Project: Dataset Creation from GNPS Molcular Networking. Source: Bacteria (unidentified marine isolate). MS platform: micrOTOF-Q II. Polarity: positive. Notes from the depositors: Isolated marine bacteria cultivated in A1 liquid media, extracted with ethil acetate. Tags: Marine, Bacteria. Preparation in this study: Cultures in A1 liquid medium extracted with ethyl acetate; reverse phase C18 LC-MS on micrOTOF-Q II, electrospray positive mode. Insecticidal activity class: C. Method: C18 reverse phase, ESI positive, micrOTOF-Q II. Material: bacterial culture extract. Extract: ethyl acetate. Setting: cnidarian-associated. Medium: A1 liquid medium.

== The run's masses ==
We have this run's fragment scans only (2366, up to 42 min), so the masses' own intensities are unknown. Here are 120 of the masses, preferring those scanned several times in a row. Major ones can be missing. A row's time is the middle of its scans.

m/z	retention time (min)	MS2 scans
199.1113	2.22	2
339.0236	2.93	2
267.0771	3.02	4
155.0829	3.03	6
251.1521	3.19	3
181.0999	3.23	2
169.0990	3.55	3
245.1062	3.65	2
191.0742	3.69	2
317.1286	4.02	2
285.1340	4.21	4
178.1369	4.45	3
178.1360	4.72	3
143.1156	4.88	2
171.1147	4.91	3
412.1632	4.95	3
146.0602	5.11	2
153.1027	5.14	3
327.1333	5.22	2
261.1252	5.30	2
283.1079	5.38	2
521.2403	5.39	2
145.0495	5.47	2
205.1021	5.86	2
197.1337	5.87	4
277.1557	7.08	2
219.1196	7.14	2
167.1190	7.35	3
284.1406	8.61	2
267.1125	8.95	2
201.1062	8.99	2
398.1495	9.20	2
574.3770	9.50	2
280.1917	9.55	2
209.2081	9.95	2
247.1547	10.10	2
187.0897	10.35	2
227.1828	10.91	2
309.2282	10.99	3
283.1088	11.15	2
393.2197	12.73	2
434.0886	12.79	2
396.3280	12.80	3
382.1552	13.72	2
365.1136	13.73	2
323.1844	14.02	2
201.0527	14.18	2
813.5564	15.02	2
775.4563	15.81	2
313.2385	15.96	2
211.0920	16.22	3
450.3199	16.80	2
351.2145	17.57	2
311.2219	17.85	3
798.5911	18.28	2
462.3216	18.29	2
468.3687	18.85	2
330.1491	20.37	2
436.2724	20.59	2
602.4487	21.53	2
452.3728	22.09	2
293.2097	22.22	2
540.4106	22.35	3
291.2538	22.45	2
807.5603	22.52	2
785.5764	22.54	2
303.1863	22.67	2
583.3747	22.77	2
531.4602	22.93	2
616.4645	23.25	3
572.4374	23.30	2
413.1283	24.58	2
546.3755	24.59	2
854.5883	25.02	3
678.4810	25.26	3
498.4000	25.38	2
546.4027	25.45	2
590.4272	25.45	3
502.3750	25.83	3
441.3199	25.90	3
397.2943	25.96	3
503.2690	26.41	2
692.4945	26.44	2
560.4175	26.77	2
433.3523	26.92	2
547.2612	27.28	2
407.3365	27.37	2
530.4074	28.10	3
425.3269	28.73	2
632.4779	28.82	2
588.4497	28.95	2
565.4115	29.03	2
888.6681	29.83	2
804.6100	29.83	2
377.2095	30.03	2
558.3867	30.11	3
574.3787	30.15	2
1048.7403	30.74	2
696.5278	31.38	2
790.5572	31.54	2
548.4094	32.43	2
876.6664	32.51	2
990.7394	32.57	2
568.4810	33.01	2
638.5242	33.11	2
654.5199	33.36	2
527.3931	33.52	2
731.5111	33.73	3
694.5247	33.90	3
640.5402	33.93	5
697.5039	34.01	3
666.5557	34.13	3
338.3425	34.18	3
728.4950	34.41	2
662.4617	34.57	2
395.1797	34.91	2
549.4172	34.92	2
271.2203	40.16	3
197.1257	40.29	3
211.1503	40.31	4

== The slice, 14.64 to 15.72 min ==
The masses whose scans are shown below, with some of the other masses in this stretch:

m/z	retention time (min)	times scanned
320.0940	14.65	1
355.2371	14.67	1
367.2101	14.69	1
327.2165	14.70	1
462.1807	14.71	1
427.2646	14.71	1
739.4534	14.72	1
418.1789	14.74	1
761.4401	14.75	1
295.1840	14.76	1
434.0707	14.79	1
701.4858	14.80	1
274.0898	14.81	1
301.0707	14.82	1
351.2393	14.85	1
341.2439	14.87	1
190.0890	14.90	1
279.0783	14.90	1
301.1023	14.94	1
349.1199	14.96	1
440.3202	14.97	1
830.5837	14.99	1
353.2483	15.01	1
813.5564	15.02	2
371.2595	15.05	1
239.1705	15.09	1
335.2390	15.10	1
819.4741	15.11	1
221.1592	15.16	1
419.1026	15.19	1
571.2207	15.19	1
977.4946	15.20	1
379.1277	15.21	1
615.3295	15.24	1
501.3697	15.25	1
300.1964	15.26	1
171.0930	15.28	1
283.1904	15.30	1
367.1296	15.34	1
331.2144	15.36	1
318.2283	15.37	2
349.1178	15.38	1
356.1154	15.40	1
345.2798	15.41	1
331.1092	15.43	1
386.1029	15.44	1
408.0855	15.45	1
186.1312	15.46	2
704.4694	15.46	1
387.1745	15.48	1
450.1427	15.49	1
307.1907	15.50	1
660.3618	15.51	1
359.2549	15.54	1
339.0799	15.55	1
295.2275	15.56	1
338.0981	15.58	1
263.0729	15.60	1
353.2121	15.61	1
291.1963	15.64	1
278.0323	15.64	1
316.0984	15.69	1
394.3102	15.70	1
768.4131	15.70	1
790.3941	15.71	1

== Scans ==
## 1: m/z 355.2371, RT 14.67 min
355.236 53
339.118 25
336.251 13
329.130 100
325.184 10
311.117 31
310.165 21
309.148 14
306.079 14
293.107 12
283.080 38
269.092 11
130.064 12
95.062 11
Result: Fragments with one fitting formula: 130.064 C9H8N+.

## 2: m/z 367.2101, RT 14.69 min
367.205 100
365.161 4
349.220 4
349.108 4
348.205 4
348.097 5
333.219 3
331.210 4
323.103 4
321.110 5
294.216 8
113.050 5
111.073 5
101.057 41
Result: Best ion formula, uncertain: C18H32NaO6+.

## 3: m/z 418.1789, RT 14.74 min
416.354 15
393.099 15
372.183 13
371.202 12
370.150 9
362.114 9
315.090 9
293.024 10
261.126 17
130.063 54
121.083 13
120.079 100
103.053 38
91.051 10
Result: Fragments with one fitting formula: 103.053 C8H7+.

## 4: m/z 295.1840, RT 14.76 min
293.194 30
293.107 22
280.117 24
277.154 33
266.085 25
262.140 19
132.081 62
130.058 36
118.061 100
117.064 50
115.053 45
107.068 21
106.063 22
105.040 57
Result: Fragments with one fitting formula: 132.081 C9H10N+.

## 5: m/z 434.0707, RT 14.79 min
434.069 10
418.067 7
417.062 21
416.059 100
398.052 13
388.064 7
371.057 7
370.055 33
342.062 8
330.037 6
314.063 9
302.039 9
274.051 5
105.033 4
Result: Formula only (level 4): ion C15H11F2N9O3P+; adduct uncertain.
Assigned peaks: 370.055 = C13H9N9O3P+ (loss of C2H2F2) | 434.069 = C15H11F2N9O3P+ precursor

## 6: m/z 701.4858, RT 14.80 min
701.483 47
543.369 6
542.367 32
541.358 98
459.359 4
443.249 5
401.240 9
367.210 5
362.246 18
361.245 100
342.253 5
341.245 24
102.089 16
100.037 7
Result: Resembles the [M+H]+ spectrum of C2 acyl DFO-D (CCC(=O)N(O)CCCCCNC(=O)CCC(=O)N(O)CCCCCNC(=O)CCC(=O)N(O)CCCCCNC(C)=O, m/z 617.3869); the precursor differs by +C6H12. (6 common, 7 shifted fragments) Formula C34H64N6O9, [M+H]+. The formula is firmer than the structure.
Assigned peaks: 342.253 = C21H32N3O+ | 401.240 = C18H33N4O6+ | 443.249 = C20H35N4O7+ | 542.367 = C29H52NO8+ (loss of C5H13N5O) | 701.483 = C34H65N6O9+ precursor

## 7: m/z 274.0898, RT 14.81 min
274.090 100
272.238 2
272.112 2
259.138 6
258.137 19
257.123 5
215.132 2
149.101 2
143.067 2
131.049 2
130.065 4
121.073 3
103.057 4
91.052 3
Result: Fragments with one fitting formula: 130.065 C9H8N+.

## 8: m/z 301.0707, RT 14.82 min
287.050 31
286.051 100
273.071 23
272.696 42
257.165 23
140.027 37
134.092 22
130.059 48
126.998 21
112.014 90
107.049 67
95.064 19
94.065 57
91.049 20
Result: Fragments with one fitting formula: 94.065 C6H8N+.

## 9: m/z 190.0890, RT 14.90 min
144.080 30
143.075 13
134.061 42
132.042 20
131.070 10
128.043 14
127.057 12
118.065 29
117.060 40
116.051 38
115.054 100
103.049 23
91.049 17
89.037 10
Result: Unassigned.

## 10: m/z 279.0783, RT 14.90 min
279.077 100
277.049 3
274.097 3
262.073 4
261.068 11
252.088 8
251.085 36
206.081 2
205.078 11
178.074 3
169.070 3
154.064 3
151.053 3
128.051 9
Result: The ion is C16H11N2O3+. This scan alone may not settle the call.

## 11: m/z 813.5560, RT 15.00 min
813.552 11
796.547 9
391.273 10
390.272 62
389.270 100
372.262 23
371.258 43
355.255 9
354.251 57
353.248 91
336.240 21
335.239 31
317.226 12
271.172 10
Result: The ion is C48H77O10+. This scan alone may not settle the call.

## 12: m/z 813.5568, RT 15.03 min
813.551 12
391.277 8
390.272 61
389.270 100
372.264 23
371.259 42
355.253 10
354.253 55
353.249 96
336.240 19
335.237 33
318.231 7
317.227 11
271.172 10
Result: The ion is C48H77O10+.

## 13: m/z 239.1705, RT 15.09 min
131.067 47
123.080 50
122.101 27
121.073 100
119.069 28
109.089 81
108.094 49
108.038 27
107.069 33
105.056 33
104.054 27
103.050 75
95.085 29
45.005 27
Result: Fragments with one fitting formula: 103.050 C3H7N2O2+.

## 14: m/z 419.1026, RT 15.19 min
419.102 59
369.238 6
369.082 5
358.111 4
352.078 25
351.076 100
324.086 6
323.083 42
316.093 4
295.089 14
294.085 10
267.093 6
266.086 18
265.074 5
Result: Best ion formula, uncertain: C21H16ClN6O2+.
Candidates for C21H15ClN6O2 [M+H]+, with the chance of each: 0.38 Cc1cn[nH]c1-c1cnc2nc(-c3cc(NC(=O)c4ccco4)ccc3Cl)[nH]c2c1 | 0.62 something else
Assigned peaks: 294.085 = C14H10N6O2+• | 369.082 = C17H14ClN6O2+ (loss of C4H2) | 419.102 = C21H16ClN6O2+ precursor

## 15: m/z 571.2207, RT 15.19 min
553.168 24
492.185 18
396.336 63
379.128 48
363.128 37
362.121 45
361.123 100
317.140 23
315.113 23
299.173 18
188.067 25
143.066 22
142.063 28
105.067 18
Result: Best ion formula, uncertain: C31H31N4O7+.
Assigned peaks: 299.173 = C18H23N2O2+ | 315.113 = C20H15N2O2+ | 361.123 = C17H19N3O6+• | 362.121 = C18H20NO7+ | 363.128 = C16H19N4O6+ | 379.128 = C21H19N2O5+ (loss of C10H12N2O2) | 492.185 = C27H28N2O7+•

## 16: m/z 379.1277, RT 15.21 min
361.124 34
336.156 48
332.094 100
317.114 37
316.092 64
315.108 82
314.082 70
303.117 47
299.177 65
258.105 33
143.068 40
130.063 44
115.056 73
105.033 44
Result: Precursor loses CH2O2 + H2O to 315.108.

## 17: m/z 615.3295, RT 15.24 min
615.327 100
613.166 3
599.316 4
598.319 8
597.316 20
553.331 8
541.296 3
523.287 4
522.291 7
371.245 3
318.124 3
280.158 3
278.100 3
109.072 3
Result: Precursor loses H2O to 597.316.

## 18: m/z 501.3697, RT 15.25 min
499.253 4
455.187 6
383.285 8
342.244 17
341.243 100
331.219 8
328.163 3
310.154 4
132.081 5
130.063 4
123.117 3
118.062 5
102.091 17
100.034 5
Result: Best ion formula, uncertain: C30H49N2O4+.
Assigned peaks: 102.091 = C5H12NO+ | 341.243 = C18H33N2O4+ (loss of C12H16)

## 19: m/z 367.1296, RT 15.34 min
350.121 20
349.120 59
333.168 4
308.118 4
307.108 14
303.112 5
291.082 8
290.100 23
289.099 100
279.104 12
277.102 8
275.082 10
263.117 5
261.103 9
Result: Candidate ion formulas, none certain: C15H24N2NaO5S+ 0.09.

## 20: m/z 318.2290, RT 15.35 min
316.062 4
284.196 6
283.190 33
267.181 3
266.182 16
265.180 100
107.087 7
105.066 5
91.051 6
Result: Likely formula C16H28O5 ([M+NH4]+, ion C16H32NO5+).
Assigned peaks: 265.180 = C16H25O3+ (loss of 2 H2O + NH3) | 283.190 = C16H27O4+ (loss of H2O + NH3)

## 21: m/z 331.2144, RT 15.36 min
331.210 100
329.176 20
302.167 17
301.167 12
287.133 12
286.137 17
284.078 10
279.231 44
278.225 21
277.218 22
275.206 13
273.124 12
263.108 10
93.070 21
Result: Fragments with one fitting formula: 93.070 C7H9+.

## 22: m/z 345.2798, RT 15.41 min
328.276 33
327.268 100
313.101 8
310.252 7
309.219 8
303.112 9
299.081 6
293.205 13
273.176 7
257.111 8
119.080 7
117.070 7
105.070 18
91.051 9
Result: The ion is C23H37O2+.
Candidates for C23H36O2 [M+H]+, with the chance of each: 0.22 Dimepregnen, CC(=O)C1C(C)CC2C3CC(C)C4=CC(O)CCC4(C)C3CCC21C | 0.07 CC12CCC(O)CC1CCC1C2CCC23CCCC4(CO4)C2CCC13 | 0.03 C=CC1(O)CCC2(C)C(CCC3C2CCC2(C)C(C(C)=O)CCC32)C1 | 0.68 something else
Assigned peaks: 105.070 = C8H9+ | 327.268 = C23H35O+ (loss of H2O) | 328.276 = C23H36O+•

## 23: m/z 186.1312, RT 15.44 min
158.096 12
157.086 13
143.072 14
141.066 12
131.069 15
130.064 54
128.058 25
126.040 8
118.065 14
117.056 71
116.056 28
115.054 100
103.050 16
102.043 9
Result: Unassigned.

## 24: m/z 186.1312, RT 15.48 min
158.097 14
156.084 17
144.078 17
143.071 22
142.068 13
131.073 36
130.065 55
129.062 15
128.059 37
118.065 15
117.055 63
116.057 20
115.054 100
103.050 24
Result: Unknown.

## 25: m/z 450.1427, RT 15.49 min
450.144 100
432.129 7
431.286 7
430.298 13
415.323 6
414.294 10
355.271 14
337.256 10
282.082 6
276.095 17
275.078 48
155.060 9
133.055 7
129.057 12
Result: Candidate ion formulas, none certain: C25H19F3N3O2+ 0.24. Precursor loses H2O to 432.129.

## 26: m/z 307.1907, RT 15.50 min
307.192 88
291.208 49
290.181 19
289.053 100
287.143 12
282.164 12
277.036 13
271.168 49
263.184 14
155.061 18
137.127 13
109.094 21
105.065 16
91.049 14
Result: Precursor loses 2 H2O to 271.168. Fragments with one fitting formula: 105.065 C3H9N2O2+.

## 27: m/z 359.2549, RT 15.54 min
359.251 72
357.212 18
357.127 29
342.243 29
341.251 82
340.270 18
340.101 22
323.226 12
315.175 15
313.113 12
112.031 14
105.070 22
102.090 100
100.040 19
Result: Fragments with one fitting formula: 105.070 C8H9+.

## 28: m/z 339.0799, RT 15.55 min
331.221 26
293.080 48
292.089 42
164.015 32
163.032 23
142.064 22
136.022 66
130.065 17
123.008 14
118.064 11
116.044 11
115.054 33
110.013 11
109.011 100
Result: Fragments with one fitting formula: 142.064 C10H8N+, 130.065 C9H8N+, 118.064 C8H8N+, 115.054 C9H7+.

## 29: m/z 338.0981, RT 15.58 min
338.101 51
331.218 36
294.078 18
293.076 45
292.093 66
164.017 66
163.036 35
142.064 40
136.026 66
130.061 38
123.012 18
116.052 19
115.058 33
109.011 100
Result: Fragments with one fitting formula: 142.064 C10H8N+.

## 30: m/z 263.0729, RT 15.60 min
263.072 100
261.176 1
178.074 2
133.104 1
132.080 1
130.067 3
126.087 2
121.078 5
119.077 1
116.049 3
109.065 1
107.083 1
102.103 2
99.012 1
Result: Fragments with one fitting formula: 109.065 C7H9O+.

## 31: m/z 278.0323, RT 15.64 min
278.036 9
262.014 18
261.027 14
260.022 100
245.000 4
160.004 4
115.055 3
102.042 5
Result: Candidate ion formulas, none certain: C12H9ClN3O3+ 0.09.

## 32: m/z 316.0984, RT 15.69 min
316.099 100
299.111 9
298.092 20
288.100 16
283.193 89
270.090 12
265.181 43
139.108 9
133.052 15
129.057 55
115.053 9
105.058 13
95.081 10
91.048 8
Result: Precursor loses CO to 288.100, CH2O2 to 270.090. Fragments with one fitting formula: 115.053 C9H7+.

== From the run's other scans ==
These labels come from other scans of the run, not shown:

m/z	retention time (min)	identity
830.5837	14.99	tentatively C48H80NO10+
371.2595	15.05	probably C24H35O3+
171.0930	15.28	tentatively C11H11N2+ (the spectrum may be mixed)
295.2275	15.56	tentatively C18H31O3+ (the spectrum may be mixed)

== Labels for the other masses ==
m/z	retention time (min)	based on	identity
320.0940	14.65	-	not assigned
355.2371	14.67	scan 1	not assigned
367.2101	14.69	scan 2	tentatively C18H32NaO6+
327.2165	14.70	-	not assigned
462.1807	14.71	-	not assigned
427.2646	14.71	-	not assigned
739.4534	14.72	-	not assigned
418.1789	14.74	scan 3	not assigned
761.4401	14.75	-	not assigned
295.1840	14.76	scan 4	not assigned
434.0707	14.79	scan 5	C15H11F2N9O3P+
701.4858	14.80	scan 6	probably C34H64N6O9 [M+H]+
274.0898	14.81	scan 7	not assigned
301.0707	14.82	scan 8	not assigned
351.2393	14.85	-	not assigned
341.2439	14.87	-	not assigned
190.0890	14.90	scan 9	not assigned
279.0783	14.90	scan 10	probably C16H11N2O3+
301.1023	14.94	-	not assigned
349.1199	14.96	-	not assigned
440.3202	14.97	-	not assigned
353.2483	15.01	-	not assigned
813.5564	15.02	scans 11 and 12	probably C48H77O10+
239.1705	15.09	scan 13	not assigned
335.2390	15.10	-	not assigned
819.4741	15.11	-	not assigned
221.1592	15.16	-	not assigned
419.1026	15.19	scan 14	tentatively C21H16ClN6O2+
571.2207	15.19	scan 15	tentatively C31H31N4O7+
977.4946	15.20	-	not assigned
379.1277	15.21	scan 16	not assigned
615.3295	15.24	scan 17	not assigned
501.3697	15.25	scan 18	tentatively C30H49N2O4+
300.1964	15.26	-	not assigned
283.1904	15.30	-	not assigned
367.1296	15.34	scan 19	not assigned
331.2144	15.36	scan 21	not assigned
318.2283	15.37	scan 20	probably C16H28O5 [M+NH4]+
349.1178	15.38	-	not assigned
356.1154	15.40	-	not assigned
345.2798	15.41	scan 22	C23H37O2+
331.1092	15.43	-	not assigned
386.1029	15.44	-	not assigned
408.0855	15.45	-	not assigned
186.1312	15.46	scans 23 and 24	not assigned
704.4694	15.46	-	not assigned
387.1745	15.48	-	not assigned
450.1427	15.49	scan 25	not assigned
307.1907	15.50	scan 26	not assigned
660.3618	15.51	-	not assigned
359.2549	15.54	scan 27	not assigned
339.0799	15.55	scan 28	not assigned
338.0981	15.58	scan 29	not assigned
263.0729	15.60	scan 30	not assigned
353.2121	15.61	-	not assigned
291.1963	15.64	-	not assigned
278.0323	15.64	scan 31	not assigned
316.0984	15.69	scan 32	not assigned
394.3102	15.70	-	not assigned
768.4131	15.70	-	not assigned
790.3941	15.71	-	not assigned